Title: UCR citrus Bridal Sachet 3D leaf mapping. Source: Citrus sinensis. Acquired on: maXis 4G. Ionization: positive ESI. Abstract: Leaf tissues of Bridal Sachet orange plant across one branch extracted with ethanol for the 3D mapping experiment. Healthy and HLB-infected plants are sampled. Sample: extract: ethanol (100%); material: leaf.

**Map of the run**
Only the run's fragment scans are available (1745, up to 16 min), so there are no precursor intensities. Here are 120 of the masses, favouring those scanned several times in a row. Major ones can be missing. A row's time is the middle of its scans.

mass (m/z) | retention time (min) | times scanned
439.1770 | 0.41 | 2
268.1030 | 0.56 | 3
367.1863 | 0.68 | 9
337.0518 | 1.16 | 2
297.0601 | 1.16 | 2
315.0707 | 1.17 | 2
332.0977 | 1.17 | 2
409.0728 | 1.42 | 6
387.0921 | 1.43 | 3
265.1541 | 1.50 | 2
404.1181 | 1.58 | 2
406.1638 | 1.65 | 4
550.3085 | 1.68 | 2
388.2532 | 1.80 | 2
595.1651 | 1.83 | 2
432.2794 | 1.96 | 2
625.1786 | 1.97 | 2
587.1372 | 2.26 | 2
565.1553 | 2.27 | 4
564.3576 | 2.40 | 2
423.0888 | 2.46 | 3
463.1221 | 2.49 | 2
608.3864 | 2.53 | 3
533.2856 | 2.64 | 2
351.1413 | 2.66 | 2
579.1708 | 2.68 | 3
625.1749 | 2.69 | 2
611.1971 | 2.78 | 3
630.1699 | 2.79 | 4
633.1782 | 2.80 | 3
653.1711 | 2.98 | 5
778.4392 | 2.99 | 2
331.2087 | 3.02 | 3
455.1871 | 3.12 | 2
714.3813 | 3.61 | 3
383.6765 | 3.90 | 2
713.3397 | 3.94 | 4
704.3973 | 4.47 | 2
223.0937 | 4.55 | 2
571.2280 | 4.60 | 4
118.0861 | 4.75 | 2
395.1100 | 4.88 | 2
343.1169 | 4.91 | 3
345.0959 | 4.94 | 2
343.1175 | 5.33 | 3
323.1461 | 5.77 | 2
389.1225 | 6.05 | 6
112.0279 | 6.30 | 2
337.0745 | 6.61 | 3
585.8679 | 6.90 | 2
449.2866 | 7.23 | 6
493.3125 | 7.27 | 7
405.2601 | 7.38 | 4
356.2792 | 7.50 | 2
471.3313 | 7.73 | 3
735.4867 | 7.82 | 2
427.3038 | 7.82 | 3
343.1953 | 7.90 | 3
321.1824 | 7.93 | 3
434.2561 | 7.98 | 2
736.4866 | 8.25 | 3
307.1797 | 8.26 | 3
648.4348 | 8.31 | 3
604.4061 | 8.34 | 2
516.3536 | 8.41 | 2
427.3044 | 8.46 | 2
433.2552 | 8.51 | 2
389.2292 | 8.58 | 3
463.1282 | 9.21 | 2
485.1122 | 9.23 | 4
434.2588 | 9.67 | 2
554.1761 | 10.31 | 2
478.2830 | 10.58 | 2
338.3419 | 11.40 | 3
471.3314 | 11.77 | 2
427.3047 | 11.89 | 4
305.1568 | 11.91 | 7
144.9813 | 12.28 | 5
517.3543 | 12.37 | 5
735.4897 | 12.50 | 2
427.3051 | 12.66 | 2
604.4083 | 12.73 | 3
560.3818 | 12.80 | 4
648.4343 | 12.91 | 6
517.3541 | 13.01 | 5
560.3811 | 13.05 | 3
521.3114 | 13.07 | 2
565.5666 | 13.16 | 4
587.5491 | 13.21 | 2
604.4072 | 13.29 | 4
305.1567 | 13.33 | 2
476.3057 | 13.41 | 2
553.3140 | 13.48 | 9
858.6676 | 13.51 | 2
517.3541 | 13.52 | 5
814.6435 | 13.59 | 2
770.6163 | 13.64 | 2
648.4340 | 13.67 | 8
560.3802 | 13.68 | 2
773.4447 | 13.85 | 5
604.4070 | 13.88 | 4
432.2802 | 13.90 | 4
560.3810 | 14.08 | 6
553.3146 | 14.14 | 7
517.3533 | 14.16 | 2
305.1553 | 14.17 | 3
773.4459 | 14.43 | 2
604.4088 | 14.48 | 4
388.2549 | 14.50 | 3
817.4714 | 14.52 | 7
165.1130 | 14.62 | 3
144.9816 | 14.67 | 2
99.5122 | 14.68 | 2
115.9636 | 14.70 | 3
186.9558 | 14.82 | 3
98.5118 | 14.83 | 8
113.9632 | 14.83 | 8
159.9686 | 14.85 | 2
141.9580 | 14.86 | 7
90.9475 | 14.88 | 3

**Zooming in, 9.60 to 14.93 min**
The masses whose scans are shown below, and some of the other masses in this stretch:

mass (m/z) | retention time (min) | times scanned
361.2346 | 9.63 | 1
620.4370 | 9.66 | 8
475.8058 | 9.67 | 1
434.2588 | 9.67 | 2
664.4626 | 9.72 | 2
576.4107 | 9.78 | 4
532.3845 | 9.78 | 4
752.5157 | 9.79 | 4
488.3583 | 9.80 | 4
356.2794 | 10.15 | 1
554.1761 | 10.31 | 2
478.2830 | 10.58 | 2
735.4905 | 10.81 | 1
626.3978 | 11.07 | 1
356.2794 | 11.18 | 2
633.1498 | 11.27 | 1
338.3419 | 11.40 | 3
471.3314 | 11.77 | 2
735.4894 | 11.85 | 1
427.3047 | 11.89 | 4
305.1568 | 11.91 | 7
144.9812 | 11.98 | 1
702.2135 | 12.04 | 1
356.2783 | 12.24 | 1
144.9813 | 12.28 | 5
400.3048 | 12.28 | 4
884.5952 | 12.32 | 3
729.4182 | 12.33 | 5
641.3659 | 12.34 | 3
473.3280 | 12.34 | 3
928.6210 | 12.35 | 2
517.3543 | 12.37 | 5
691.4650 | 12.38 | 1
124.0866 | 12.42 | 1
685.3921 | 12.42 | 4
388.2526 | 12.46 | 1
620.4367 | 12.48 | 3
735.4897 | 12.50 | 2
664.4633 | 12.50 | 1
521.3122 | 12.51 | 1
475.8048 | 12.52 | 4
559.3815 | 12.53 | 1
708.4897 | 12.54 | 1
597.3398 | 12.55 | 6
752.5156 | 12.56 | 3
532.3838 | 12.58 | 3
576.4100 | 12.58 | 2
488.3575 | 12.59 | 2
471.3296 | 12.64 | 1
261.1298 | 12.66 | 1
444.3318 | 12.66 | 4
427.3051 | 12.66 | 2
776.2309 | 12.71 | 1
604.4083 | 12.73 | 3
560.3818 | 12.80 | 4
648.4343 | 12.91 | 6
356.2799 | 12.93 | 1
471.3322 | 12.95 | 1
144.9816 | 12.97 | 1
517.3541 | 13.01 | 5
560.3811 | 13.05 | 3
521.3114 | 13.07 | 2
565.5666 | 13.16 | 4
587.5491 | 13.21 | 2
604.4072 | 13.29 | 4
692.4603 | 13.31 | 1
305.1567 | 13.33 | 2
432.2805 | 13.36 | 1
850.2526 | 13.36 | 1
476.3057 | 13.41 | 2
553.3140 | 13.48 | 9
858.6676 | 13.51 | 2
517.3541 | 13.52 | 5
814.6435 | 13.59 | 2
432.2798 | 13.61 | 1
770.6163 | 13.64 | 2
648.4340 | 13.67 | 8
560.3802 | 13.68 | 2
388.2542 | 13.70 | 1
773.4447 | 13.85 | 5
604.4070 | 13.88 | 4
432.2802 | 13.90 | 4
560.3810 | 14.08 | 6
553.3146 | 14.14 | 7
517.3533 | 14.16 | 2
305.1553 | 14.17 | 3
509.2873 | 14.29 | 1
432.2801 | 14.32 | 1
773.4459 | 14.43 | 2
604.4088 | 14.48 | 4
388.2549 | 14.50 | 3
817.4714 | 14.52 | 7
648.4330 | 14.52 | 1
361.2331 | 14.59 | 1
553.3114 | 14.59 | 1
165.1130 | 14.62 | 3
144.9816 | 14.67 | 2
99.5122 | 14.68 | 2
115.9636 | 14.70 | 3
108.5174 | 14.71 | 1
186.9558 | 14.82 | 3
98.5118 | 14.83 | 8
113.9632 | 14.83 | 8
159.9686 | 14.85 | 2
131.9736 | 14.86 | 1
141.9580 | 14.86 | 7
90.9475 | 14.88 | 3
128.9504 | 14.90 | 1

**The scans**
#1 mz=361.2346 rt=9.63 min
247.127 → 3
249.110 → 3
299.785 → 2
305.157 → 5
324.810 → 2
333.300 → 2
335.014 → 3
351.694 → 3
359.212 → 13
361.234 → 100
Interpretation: Tentative composition C20H34NaO4+. Another ion of the same compound would help confirm this.

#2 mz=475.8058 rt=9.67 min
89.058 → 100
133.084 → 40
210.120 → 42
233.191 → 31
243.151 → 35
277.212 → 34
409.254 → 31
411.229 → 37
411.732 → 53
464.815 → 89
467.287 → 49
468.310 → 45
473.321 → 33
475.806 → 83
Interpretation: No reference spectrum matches. No formula scored well. Low-mass fragments fit 89.058 C4H9O2+. Commonly read as 89.058 (polyethylene glycol unit), though other structures fit.

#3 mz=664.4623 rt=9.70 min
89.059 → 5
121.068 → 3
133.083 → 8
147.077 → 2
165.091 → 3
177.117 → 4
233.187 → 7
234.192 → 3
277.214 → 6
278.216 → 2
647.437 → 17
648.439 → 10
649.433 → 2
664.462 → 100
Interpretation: Tentatively Oxtoxynol-10, CC(C)(C)CC(C)(C)c1ccc(OCCOCCOCCOCCOCCOCCOCCOCCOCCOCCO)cc1 (C34H62O11, [M+NH4]+). (p = 0.58). Class: Benzene and substituted derivatives.
Possible structures for C34H62O11 [M+NH4]+ (probability):
Oxtoxynol-10, CC(C)(C)CC(C)(C)c1ccc(OCCOCCOCCOCCOCCOCCOCCOCCOCCOCCO)cc1, p=58%
CCCCCCCCc1ccc(OCCOCCOCCOCCOCCOCCOCCOCCOCCOCCO)cc1, p=10%
CCCCCC(C)(C)c1ccc(OCCOCCOCCOCCOCCOCCOCCOCCOCCOCCO)cc1, p=4%
none of these, p=28%
Peak formulas, by exact mass:
m/z 89.059 C4H9O2+
m/z 165.091 C10H13O2+
m/z 277.214 C18H29O2+
m/z 647.437 C34H63O11+
m/z 664.462 C34H66NO11+ (precursor)

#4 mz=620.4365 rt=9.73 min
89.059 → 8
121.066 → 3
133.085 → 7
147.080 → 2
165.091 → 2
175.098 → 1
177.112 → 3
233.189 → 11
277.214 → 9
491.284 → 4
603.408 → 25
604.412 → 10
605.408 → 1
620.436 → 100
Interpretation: Tentatively Igepal CA, CC(C)(C)CC(C)(C)c1ccc(OCCOCCOCCOCCOCCOCCOCCOCCOCCO)cc1 (C32H58O10, [M+NH4]+). (p = 0.58). Class: Benzene and substituted derivatives.
Possible structures for C32H58O10 [M+NH4]+ (probability):
Igepal CA, CC(C)(C)CC(C)(C)c1ccc(OCCOCCOCCOCCOCCOCCOCCOCCOCCO)cc1, p=58%
CCCCCCCCc1ccc(OCCOCCOCCOCCOCCOCCOCCOCCOCCO)cc1, p=13%
none of these, p=29%
Peak formulas, by exact mass:
m/z 89.059 C4H9O2+
m/z 133.085 C6H13O3+
m/z 147.080 C10H11O+
m/z 165.091 C10H13O2+
m/z 277.214 C18H29O2+
m/z 491.284 C24H43O10+
m/z 603.408 C32H59O10+
m/z 620.436 C32H62NO10+ (precursor)

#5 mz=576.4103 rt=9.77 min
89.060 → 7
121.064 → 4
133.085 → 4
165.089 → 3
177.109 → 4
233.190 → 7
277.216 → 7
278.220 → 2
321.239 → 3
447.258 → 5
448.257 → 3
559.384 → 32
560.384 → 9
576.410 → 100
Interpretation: Likely Anapoe-X-114, CC(C)(C)CC(C)(C)c1ccc(OCCOCCOCCOCCOCCOCCOCCOCCO)cc1 (C30H54O9, [M+NH4]+). (p = 0.74). Class: Benzene and substituted derivatives.
Possible structures for C30H54O9 [M+NH4]+ (probability):
Anapoe-X-114, CC(C)(C)CC(C)(C)c1ccc(OCCOCCOCCOCCOCCOCCOCCOCCO)cc1, p=74%
CCCCCCCCc1ccc(OCCOCCOCCOCCOCCOCCOCCOCCO)cc1, p=4%
none of these, p=22%
Peak formulas, by exact mass:
m/z 89.060 C4H9O2+ from *CCOCCO
m/z 121.064 C8H9O+
m/z 133.085 C6H13O3+ from *CCOCCOCCO
m/z 165.089 C10H13O2+
m/z 277.216 C18H29O2+ from *CCOCCOc1ccc(C(C)(C)CC(C)(C)C)cc1
m/z 447.258 C22H39O9+ from *c1ccc(OCCOCCOCCOCCOCCOCCOCCOCCO)cc1
m/z 448.257 C21H38NO9+
m/z 559.384 C30H55O9+
m/z 576.410 C30H58NO9+ (precursor)

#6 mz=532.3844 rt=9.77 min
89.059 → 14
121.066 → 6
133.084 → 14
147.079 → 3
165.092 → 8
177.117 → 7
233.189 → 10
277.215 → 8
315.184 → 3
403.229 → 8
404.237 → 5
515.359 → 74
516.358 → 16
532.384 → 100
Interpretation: Likely CC(C)(C)CC(C)(C)c1ccc(OCCOCCOCCOCCOCCOCCOCCO)cc1 (C28H50O8, [M+NH4]+). (p = 0.74). Class: Benzene and substituted derivatives.
Possible structures for C28H50O8 [M+NH4]+ (probability):
CC(C)(C)CC(C)(C)c1ccc(OCCOCCOCCOCCOCCOCCOCCO)cc1, p=74%
CCCCCC(C)(C)c1ccc(OCCOCCOCCOCCOCCOCCOCCO)cc1, p=4%
none of these, p=22%
Peak formulas, by exact mass:
m/z 165.092 C10H13O2+
m/z 277.215 C18H29O2+ from *CCOCCOc1ccc(C(C)(C)CC(C)(C)C)cc1
m/z 403.229 C20H35O8+ from *c1ccc(OCCOCCOCCOCCOCCOCCOCCO)cc1
m/z 515.359 C28H51O8+
m/z 532.384 C28H54NO8+ (precursor)

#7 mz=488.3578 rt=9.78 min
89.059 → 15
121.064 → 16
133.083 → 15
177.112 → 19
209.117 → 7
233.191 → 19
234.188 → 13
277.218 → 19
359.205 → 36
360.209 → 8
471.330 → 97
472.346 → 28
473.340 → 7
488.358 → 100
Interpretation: Likely CC(C)(C)CC(C)(C)c1ccc(OCCOCCOCCOCCOCCOCCO)cc1 (C26H46O7, [M+NH4]+). (p = 0.74). Class: Benzene and substituted derivatives.
Possible structures for C26H46O7 [M+NH4]+ (probability):
CC(C)(C)CC(C)(C)c1ccc(OCCOCCOCCOCCOCCOCCO)cc1, p=74%
none of these, p=26%
Peak formulas, by exact mass:
m/z 121.064 C8H9O+
m/z 209.117 C12H17O3+
m/z 359.205 C18H31O7+ from *c1ccc(OCCOCCOCCOCCOCCOCCO)cc1
m/z 471.330 C26H47O7+
m/z 488.358 C26H50NO7+ (precursor)

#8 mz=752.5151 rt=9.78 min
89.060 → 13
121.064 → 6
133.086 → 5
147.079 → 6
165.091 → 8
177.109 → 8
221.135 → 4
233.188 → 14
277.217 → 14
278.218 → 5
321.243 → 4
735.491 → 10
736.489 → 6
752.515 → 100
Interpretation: Tentative composition C38H74NO13+. (p = 0.74).
Possible structures for C38H70O13 [M+NH4]+ (probability):
CCCCCCCCc1ccc(OCCOCCOCCOCCOCCOCCOCCOCCOCCOCCOCCOCCO)cc1, p=10%
none of these, p=90%
Peak formulas, by exact mass:
m/z 89.060 C4H9O2+
m/z 121.064 C8H9O+
m/z 133.086 C6H13O3+
m/z 147.079 C10H11O+
m/z 165.091 C10H13O2+
m/z 221.135 C10H21O5+
m/z 277.217 C18H29O2+
m/z 735.491 C38H71O13+
m/z 736.489 C37H70NO13+
m/z 752.515 C38H74NO13+ (precursor)

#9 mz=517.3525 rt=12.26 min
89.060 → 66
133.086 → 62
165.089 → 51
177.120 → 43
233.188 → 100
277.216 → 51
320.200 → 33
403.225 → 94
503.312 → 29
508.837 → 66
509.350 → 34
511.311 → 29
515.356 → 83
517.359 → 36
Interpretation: Tentative composition C28H51O8+. What was isolated is the M+2 isotope of that ion.

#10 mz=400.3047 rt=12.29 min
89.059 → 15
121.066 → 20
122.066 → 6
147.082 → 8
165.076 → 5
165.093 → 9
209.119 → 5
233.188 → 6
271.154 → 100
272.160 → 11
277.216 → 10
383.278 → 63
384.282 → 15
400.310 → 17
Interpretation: Tentatively Triton X-45(n=4), CC(C)(C)CC(C)(C)c1ccc(OCCOCCOCCOCCO)cc1 (C22H38O5, [M+NH4]+). (p = 0.66). Class: Benzene and substituted derivatives.
Possible structures for C22H38O5 [M+NH4]+ (probability):
Triton X-45(n=4), CC(C)(C)CC(C)(C)c1ccc(OCCOCCOCCOCCO)cc1, p=66%
CCCCCC(C)(C)c1ccc(OCCOCCOCCOCCO)cc1, p=3%
none of these, p=31%
Peak formulas, by exact mass:
m/z 121.066 C8H9O+
m/z 165.076 C6H13O5+
m/z 271.154 C14H23O5+
m/z 383.278 C22H39O5+

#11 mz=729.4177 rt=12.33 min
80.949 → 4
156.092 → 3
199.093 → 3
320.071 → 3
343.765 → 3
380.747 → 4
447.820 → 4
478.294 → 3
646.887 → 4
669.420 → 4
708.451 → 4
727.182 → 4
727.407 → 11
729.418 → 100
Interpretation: Tentative composition C36H66KO12+. Another ion of the same compound would help confirm this.

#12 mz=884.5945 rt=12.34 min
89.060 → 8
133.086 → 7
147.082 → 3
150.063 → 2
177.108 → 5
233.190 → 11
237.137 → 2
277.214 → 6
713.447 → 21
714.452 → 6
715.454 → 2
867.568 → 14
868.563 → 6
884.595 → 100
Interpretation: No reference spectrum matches. No formula scored well. Neutral losses: NH3 to 867.568. Low-mass fragments fit 89.060 C4H9O2+. Commonly read as 89.060 (polyethylene glycol unit), though other structures fit.

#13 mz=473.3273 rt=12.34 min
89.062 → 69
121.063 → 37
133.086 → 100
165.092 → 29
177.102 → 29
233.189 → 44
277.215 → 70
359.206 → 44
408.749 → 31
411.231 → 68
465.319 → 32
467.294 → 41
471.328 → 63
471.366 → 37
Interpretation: Tentative composition C29H45O5+. A better scan would help confirm this. Much of the strong signal is not assigned to this ion.

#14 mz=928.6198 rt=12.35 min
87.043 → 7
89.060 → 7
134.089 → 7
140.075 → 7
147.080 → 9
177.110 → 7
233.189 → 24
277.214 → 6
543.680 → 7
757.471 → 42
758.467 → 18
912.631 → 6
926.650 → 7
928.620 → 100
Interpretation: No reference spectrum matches. No formula scored well. Low-mass fragments fit 89.060 C4H9O2+, 87.043 C4H7O2+. Commonly read as 89.060 (polyethylene glycol unit), though other structures fit.

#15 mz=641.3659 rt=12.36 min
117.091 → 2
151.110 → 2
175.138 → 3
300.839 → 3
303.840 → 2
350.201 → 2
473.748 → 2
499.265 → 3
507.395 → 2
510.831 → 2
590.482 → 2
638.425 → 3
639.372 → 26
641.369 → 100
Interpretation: Ion formula C32H58KO10+; adduct and structure open. Another ion of the same compound would help confirm this.

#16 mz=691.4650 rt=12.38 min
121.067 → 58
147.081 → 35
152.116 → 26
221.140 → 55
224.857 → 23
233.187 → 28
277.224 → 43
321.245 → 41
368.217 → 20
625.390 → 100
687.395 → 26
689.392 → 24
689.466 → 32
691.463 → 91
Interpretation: Tentative composition C36H67O12+. A better scan would help confirm this. Much of the strong signal is not assigned to this ion.

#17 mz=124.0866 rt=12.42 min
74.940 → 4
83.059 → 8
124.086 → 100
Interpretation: Ion formula C6H10N3+; adduct and structure open. A better scan would help confirm this. (p = 0.98).
Peak formulas, by exact mass:
m/z 83.059 C4H7N2+
m/z 124.086 C6H10N3+ (precursor)

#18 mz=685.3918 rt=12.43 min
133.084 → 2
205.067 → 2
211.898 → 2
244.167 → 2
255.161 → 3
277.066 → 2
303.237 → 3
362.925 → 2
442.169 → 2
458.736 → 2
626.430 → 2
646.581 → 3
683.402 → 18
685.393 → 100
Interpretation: Tentative composition C34H62KO11+. Another ion of the same compound would help confirm this.

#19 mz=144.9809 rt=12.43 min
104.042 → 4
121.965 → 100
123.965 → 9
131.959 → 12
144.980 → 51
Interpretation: Likely inorganic or metal-containing ion. A better scan would help confirm this. (p = 0.77)

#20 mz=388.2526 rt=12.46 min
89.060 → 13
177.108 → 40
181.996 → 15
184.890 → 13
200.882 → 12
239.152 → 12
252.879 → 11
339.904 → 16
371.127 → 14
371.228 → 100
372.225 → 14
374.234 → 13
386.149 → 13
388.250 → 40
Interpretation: Ion formula C16H38NO9+; adduct and structure open. A better scan would help confirm this.

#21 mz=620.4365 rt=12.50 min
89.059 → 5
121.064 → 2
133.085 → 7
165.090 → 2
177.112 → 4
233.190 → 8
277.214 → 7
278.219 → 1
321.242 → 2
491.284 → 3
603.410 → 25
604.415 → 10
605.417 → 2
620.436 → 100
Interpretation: Tentatively Igepal CA, CC(C)(C)CC(C)(C)c1ccc(OCCOCCOCCOCCOCCOCCOCCOCCOCCO)cc1 (C32H58O10, [M+NH4]+). (p = 0.60). Class: Benzene and substituted derivatives.
Possible structures for C32H58O10 [M+NH4]+ (probability):
Igepal CA, CC(C)(C)CC(C)(C)c1ccc(OCCOCCOCCOCCOCCOCCOCCOCCOCCO)cc1, p=60%
CCCCCCCCc1ccc(OCCOCCOCCOCCOCCOCCOCCOCCOCCO)cc1, p=13%
none of these, p=27%
Peak formulas, by exact mass:
m/z 89.059 C4H9O2+
m/z 121.064 C8H9O+
m/z 133.085 C6H13O3+
m/z 165.090 C10H13O2+
m/z 277.214 C18H29O2+
m/z 321.242 C20H33O3+
m/z 491.284 C24H43O10+
m/z 603.410 C32H59O10+
m/z 620.436 C32H62NO10+ (precursor)

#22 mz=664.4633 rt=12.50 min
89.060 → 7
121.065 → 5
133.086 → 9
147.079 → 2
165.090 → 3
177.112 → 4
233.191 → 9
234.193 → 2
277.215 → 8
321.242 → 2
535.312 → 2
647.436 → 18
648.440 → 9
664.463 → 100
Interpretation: Tentatively Oxtoxynol-10, CC(C)(C)CC(C)(C)c1ccc(OCCOCCOCCOCCOCCOCCOCCOCCOCCOCCO)cc1 (C34H62O11, [M+NH4]+). (p = 0.60). Class: Benzene and substituted derivatives.
Possible structures for C34H62O11 [M+NH4]+ (probability):
Oxtoxynol-10, CC(C)(C)CC(C)(C)c1ccc(OCCOCCOCCOCCOCCOCCOCCOCCOCCOCCO)cc1, p=60%
CCCCCCCCc1ccc(OCCOCCOCCOCCOCCOCCOCCOCCOCCOCCO)cc1, p=10%
CCCCCC(C)(C)c1ccc(OCCOCCOCCOCCOCCOCCOCCOCCOCCOCCO)cc1, p=4%
none of these, p=26%
Peak formulas, by exact mass:
m/z 89.060 C4H9O2+
m/z 121.065 C8H9O+
m/z 133.086 C6H13O3+
m/z 147.079 C10H11O+
m/z 165.090 C10H13O2+
m/z 277.215 C18H29O2+
m/z 321.242 C20H33O3+
m/z 535.312 C26H47O11+
m/z 647.436 C34H63O11+
m/z 664.463 C34H66NO11+ (precursor)

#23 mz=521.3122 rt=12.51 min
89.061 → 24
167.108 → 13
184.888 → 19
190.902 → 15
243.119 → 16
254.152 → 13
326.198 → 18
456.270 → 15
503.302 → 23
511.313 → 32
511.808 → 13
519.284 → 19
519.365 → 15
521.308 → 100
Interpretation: Tentative composition C27H46NaO8+. The call may need more than this one scan.

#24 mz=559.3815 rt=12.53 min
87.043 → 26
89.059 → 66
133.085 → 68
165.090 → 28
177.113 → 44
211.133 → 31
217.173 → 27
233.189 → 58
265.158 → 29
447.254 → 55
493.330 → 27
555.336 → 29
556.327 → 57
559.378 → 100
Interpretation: Tentative composition C30H55O9+. A better scan would help confirm this.

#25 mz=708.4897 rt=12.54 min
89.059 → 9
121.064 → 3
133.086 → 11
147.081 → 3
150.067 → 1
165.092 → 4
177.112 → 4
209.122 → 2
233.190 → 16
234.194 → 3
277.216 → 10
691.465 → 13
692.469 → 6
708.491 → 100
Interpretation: Tentatively Octoxynol-11, CC(C)(C)CC(C)(C)c1ccc(OCCOCCOCCOCCOCCOCCOCCOCCOCCOCCOCCO)cc1 (C36H66O12, [M+NH4]+). (p = 0.51).
Possible structures for C36H66O12 [M+NH4]+ (probability):
Octoxynol-11, CC(C)(C)CC(C)(C)c1ccc(OCCOCCOCCOCCOCCOCCOCCOCCOCCOCCOCCO)cc1, p=51%
CCCCCCCCc1ccc(OCCOCCOCCOCCOCCOCCOCCOCCOCCOCCOCCO)cc1, p=11%
none of these, p=38%
Peak formulas, by exact mass:
m/z 89.059 C4H9O2+
m/z 121.064 C8H9O+
m/z 133.086 C6H13O3+
m/z 147.081 C10H11O+
m/z 165.092 C10H13O2+
m/z 277.216 C18H29O2+
m/z 691.465 C36H67O12+
m/z 708.491 C36H70NO12+ (precursor)

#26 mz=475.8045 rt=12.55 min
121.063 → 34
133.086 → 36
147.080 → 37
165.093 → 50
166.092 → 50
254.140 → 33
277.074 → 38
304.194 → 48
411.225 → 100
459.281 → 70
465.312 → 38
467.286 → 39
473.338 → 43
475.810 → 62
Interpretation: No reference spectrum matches. No formula scored well.

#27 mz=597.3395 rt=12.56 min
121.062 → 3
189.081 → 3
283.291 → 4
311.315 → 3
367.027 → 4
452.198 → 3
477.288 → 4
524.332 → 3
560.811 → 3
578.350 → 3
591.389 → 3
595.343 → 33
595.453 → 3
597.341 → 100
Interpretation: Ion formula C30H54KO9+; adduct and structure open. Another ion of the same compound would help confirm this.

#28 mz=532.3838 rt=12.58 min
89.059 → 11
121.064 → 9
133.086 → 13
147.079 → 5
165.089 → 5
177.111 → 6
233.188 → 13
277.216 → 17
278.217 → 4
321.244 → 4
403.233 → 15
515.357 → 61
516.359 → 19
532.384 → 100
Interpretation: Likely CC(C)(C)CC(C)(C)c1ccc(OCCOCCOCCOCCOCCOCCOCCO)cc1 (C28H50O8, [M+NH4]+). (p = 0.76). Class: Benzene and substituted derivatives.
Possible structures for C28H50O8 [M+NH4]+ (probability):
CC(C)(C)CC(C)(C)c1ccc(OCCOCCOCCOCCOCCOCCOCCO)cc1, p=76%
CCCCCC(C)(C)c1ccc(OCCOCCOCCOCCOCCOCCOCCO)cc1, p=4%
none of these, p=20%
Peak formulas, by exact mass:
m/z 121.064 C8H9O+
m/z 147.079 C10H11O+
m/z 165.089 C10H13O2+
m/z 277.216 C18H29O2+ from *CCOCCOc1ccc(C(C)(C)CC(C)(C)C)cc1
m/z 403.233 C20H35O8+ from *c1ccc(OCCOCCOCCOCCOCCOCCOCCO)cc1
m/z 515.357 C28H51O8+
m/z 532.384 C28H54NO8+ (precursor)

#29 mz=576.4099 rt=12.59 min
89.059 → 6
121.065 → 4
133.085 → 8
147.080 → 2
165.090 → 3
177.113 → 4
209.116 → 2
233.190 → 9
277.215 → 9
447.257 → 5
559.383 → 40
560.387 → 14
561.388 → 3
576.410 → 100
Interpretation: Likely Anapoe-X-114, CC(C)(C)CC(C)(C)c1ccc(OCCOCCOCCOCCOCCOCCOCCOCCO)cc1 (C30H54O9, [M+NH4]+). (p = 0.75). Class: Benzene and substituted derivatives.
Possible structures for C30H54O9 [M+NH4]+ (probability):
Anapoe-X-114, CC(C)(C)CC(C)(C)c1ccc(OCCOCCOCCOCCOCCOCCOCCOCCO)cc1, p=75%
CCCCCCCCc1ccc(OCCOCCOCCOCCOCCOCCOCCOCCO)cc1, p=4%
none of these, p=21%
Peak formulas, by exact mass:
m/z 89.059 C4H9O2+ from *CCOCCO
m/z 121.065 C8H9O+
m/z 133.085 C6H13O3+ from *CCOCCOCCO
m/z 147.080 C10H11O+
m/z 165.090 C10H13O2+
m/z 277.215 C18H29O2+ from *CCOCCOc1ccc(C(C)(C)CC(C)(C)C)cc1
m/z 447.257 C22H39O9+ from *c1ccc(OCCOCCOCCOCCOCCOCCOCCOCCO)cc1
m/z 559.383 C30H55O9+
m/z 576.410 C30H58NO9+ (precursor)

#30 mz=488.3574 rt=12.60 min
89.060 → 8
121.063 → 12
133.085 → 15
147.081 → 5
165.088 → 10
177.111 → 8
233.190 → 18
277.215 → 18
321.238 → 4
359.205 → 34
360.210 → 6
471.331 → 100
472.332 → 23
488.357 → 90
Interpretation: Likely CC(C)(C)CC(C)(C)c1ccc(OCCOCCOCCOCCOCCOCCO)cc1 (C26H46O7, [M+NH4]+). (p = 0.77). Class: Benzene and substituted derivatives.
Possible structures for C26H46O7 [M+NH4]+ (probability):
CC(C)(C)CC(C)(C)c1ccc(OCCOCCOCCOCCOCCOCCO)cc1, p=77%
none of these, p=23%
Peak formulas, by exact mass:
m/z 121.063 C8H9O+
m/z 147.081 C10H11O+
m/z 359.205 C18H31O7+ from *c1ccc(OCCOCCOCCOCCOCCOCCO)cc1
m/z 471.331 C26H47O7+
m/z 488.357 C26H50NO7+ (precursor)

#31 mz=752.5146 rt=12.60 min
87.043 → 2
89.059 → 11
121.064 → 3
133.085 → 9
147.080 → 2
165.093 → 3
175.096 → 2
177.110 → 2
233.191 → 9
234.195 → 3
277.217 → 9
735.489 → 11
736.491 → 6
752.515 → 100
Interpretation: Tentatively CC(C)(C)CC(C)(C)c1ccc(OCCOCCOCCOCCOCCOCCOCCOCCOCCOCCOCCOCCO)cc1 or a related isomer (C38H70O13, [M+NH4]+). (p = 0.52).
Possible structures for C38H70O13 [M+NH4]+ (probability):
CC(C)(C)CC(C)(C)c1ccc(OCCOCCOCCOCCOCCOCCOCCOCCOCCOCCOCCOCCO)cc1, p=46%
CCCCCCCCc1ccc(OCCOCCOCCOCCOCCOCCOCCOCCOCCOCCOCCOCCO)cc1, p=12%
none of these, p=42%
Peak formulas, by exact mass:
m/z 87.043 C4H7O2+
m/z 89.059 C4H9O2+
m/z 121.064 C8H9O+
m/z 133.085 C6H13O3+
m/z 147.080 C10H11O+
m/z 175.096 C8H15O4+
m/z 277.217 C18H29O2+
m/z 735.489 C38H71O13+
m/z 752.515 C38H74NO13+ (precursor)

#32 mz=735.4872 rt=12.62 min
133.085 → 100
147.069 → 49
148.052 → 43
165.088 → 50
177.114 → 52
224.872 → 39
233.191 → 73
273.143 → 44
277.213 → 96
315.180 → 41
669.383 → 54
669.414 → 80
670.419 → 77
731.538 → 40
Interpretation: Tentative composition C38H71O13+. Much of the strong signal is not assigned to this ion.

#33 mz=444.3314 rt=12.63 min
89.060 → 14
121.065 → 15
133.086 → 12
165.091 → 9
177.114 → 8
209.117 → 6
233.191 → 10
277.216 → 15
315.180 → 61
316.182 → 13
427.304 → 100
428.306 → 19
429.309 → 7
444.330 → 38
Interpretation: Likely CC(C)(C)CC(C)(C)c1ccc(OCCOCCOCCOCCOCCO)cc1 (C24H42O6, [M+NH4]+). (p = 0.74). Class: Benzene and substituted derivatives.
Possible structures for C24H42O6 [M+NH4]+ (probability):
CC(C)(C)CC(C)(C)c1ccc(OCCOCCOCCOCCOCCO)cc1, p=74%
CCCCCC(C)(C)c1ccc(OCCOCCOCCOCCOCCO)cc1, p=5%
none of these, p=21%
Peak formulas, by exact mass:
m/z 121.065 C8H9O+
m/z 165.091 C10H13O2+
m/z 209.117 C12H17O3+
m/z 315.180 C16H27O6+ from *c1ccc(OCCOCCOCCOCCOCCO)cc1
m/z 427.304 C24H43O6+
m/z 444.330 C24H46NO6+ (precursor)

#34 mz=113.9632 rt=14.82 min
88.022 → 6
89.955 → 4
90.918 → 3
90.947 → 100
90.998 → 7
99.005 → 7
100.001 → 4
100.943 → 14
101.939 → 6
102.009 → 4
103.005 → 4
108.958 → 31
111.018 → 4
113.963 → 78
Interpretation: Likely inorganic or metal-containing ion. (p = 0.80)

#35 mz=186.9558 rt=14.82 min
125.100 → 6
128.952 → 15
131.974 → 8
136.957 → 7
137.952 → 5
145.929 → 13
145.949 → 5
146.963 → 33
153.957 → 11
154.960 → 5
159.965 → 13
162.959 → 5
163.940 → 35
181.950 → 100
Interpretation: Likely inorganic or metal-containing ion. A better scan would help confirm this. (p = 0.78)

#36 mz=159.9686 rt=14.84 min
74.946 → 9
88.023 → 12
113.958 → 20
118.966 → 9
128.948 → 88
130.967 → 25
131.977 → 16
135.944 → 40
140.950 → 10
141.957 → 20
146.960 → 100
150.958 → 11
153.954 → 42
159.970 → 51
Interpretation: Likely inorganic or metal-containing ion. (p = 0.80)

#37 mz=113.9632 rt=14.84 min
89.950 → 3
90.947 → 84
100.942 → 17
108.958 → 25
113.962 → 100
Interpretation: Likely inorganic or metal-containing ion. (p = 0.80)

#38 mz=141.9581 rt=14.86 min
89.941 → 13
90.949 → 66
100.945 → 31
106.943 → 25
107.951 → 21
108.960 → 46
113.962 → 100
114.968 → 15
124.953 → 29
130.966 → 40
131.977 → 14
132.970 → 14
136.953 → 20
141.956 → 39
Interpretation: Likely inorganic or metal-containing ion. (p = 0.80)

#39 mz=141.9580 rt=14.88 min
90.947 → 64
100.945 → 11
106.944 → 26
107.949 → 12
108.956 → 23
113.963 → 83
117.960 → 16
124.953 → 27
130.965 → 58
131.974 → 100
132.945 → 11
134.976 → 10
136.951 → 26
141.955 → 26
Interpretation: Likely inorganic or metal-containing ion. (p = 0.80)

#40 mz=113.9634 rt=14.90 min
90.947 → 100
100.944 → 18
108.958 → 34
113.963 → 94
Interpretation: Likely inorganic or metal-containing ion. (p = 0.80)

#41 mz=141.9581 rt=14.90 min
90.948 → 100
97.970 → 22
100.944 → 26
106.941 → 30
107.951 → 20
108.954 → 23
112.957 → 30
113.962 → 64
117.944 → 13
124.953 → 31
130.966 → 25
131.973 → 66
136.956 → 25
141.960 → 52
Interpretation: Likely inorganic or metal-containing ion. (p = 0.80)

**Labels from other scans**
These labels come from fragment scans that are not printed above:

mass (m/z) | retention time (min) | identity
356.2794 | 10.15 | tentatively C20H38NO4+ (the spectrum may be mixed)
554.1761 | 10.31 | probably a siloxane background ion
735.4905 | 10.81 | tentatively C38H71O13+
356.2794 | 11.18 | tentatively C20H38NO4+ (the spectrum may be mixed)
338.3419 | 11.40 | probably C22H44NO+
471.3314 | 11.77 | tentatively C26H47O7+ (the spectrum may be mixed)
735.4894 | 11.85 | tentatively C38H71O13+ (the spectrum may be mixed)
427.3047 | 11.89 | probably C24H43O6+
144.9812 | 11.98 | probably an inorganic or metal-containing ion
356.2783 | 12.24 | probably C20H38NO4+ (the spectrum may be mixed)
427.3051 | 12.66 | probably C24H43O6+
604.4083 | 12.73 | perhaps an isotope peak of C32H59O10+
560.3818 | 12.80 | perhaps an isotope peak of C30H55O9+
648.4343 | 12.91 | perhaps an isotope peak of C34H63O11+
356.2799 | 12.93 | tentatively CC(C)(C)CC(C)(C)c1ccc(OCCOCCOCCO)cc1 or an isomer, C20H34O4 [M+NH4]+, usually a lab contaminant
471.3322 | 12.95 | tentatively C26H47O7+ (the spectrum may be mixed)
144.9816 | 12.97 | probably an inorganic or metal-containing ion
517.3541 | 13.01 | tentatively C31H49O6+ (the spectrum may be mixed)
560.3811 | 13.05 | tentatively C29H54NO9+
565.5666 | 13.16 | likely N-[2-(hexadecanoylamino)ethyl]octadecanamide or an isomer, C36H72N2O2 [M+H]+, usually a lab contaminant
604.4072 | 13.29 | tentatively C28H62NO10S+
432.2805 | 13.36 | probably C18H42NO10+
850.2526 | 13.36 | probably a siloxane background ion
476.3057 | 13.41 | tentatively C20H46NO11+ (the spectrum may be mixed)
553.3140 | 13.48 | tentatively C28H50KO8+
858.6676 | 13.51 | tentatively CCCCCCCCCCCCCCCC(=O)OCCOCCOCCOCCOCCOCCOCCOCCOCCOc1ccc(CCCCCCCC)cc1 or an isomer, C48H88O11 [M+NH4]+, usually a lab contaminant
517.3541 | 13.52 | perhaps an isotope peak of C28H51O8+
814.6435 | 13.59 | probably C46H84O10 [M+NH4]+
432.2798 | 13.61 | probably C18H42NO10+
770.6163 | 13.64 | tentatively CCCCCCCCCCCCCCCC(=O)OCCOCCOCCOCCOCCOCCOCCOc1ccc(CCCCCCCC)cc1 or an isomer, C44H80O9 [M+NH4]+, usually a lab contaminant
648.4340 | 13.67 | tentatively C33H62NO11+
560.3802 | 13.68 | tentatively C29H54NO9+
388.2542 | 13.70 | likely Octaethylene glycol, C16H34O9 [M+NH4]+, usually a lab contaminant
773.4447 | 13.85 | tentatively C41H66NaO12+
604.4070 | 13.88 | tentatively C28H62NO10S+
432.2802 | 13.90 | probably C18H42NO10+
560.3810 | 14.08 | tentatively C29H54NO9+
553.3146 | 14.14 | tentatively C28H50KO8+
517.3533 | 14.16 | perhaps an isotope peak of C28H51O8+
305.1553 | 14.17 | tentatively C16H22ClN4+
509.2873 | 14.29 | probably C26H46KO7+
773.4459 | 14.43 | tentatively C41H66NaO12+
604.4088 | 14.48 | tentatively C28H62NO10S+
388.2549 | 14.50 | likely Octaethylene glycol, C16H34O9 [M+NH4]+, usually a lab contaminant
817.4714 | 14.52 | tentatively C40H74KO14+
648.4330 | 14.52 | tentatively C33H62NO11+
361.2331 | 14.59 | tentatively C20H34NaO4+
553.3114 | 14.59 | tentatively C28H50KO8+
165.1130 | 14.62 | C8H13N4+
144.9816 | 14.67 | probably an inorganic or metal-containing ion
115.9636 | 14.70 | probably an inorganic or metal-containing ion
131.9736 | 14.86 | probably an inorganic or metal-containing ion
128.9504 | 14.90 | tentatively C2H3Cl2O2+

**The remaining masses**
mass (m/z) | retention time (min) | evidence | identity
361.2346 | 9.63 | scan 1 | tentatively C20H34NaO4+
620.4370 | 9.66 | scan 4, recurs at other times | tentatively Igepal CA, C32H58O10 [M+NH4]+, usually a lab contaminant (perhaps background, or a peak's tail)
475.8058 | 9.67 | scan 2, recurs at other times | unknown (perhaps background, or a peak's tail)
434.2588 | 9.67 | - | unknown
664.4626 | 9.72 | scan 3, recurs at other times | tentatively Oxtoxynol-10, C34H62O11 [M+NH4]+, usually a lab contaminant (perhaps background, or a peak's tail)
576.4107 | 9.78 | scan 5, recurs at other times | likely Anapoe-X-114, C30H54O9 [M+NH4]+, usually a lab contaminant (perhaps background, or a peak's tail)
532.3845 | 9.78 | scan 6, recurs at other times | likely CC(C)(C)CC(C)(C)c1ccc(OCCOCCOCCOCCOCCOCCOCCO)cc1, C28H50O8 [M+NH4]+, usually a lab contaminant (perhaps background, or a peak's tail)
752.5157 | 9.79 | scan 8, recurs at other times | tentatively C38H74NO13+ (perhaps background, or a peak's tail)
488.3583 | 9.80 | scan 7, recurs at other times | likely CC(C)(C)CC(C)(C)c1ccc(OCCOCCOCCOCCOCCOCCO)cc1, C26H46O7 [M+NH4]+, usually a lab contaminant (perhaps background, or a peak's tail)
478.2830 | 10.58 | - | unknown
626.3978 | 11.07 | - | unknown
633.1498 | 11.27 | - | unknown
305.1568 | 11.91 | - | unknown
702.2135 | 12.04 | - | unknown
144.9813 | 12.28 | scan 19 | probably an inorganic or metal-containing ion
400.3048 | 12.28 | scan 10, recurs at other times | tentatively Triton X-45(n=4), C22H38O5 [M+NH4]+, usually a lab contaminant (perhaps background, or a peak's tail)
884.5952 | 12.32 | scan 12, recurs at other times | unknown (perhaps background, or a peak's tail)
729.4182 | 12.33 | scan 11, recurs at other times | tentatively C36H66KO12+ (perhaps background, or a peak's tail)
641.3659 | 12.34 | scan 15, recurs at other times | probably C32H58KO10+ (perhaps background, or a peak's tail)
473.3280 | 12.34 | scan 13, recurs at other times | tentatively C29H45O5+ (the spectrum may be mixed) (perhaps background, or a peak's tail)
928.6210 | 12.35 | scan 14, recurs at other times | unknown (perhaps background, or a peak's tail)
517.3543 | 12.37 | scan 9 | perhaps an isotope peak of C28H51O8+
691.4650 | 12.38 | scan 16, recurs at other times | tentatively C36H67O12+ (the spectrum may be mixed) (perhaps background, or a peak's tail)
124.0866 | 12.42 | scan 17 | probably C6H10N3+
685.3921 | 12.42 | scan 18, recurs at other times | tentatively C34H62KO11+ (perhaps background, or a peak's tail)
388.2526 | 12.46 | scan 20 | probably C16H38NO9+
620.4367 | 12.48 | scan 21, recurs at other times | tentatively Igepal CA, C32H58O10 [M+NH4]+, usually a lab contaminant (perhaps background, or a peak's tail)
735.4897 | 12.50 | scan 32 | tentatively C38H71O13+ (the spectrum may be mixed)
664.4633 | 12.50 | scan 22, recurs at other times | tentatively Oxtoxynol-10, C34H62O11 [M+NH4]+, usually a lab contaminant (perhaps background, or a peak's tail)
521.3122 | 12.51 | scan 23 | tentatively C27H46NaO8+
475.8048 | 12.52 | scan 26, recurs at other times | unknown (perhaps background, or a peak's tail)
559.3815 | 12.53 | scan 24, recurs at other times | tentatively C30H55O9+ (perhaps background, or a peak's tail)
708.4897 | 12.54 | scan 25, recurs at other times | tentatively Octoxynol-11, C36H66O12 [M+NH4]+, usually a lab contaminant (perhaps background, or a peak's tail)
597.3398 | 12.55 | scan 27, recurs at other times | probably C30H54KO9+ (perhaps background, or a peak's tail)
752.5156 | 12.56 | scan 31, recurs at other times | tentatively CC(C)(C)CC(C)(C)c1ccc(OCCOCCOCCOCCOCCOCCOCCOCCOCCOCCOCCOCCO)cc1 or an isomer, C38H70O13 [M+NH4]+, usually a lab contaminant (perhaps background, or a peak's tail)
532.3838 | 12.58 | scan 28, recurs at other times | likely CC(C)(C)CC(C)(C)c1ccc(OCCOCCOCCOCCOCCOCCOCCO)cc1, C28H50O8 [M+NH4]+, usually a lab contaminant (perhaps background, or a peak's tail)
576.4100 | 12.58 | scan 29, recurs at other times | likely Anapoe-X-114, C30H54O9 [M+NH4]+, usually a lab contaminant (perhaps background, or a peak's tail)
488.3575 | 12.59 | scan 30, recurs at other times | likely CC(C)(C)CC(C)(C)c1ccc(OCCOCCOCCOCCOCCOCCO)cc1, C26H46O7 [M+NH4]+, usually a lab contaminant (perhaps background, or a peak's tail)
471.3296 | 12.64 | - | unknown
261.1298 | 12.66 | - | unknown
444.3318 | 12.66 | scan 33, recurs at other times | likely CC(C)(C)CC(C)(C)c1ccc(OCCOCCOCCOCCOCCO)cc1, C24H42O6 [M+NH4]+, usually a lab contaminant (perhaps background, or a peak's tail)
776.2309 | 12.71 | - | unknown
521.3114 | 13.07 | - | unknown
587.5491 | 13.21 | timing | probably [M+Na]+ of the molecule that gives 565.5666 (likely N-[2-(hexadecanoylamino)ethyl]octadecanamide or an isomer), usually a lab contaminant
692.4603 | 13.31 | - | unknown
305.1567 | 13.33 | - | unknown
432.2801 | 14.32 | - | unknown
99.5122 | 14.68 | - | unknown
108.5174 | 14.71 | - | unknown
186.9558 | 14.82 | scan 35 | probably an inorganic or metal-containing ion
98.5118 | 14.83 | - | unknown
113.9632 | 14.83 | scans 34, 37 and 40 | probably an inorganic or metal-containing ion
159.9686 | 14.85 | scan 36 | probably an inorganic or metal-containing ion
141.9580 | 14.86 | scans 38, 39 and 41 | probably an inorganic or metal-containing ion
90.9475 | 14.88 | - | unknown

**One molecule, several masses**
- At 13.16 min, 2 masses probably come from one molecule, likely N-[2-(hexadecanoylamino)ethyl]octadecanamide or an isomer (C36H72N2O2), usually a lab contaminant: 565.5666 [M+H]+ and 587.5491 [M+Na]+.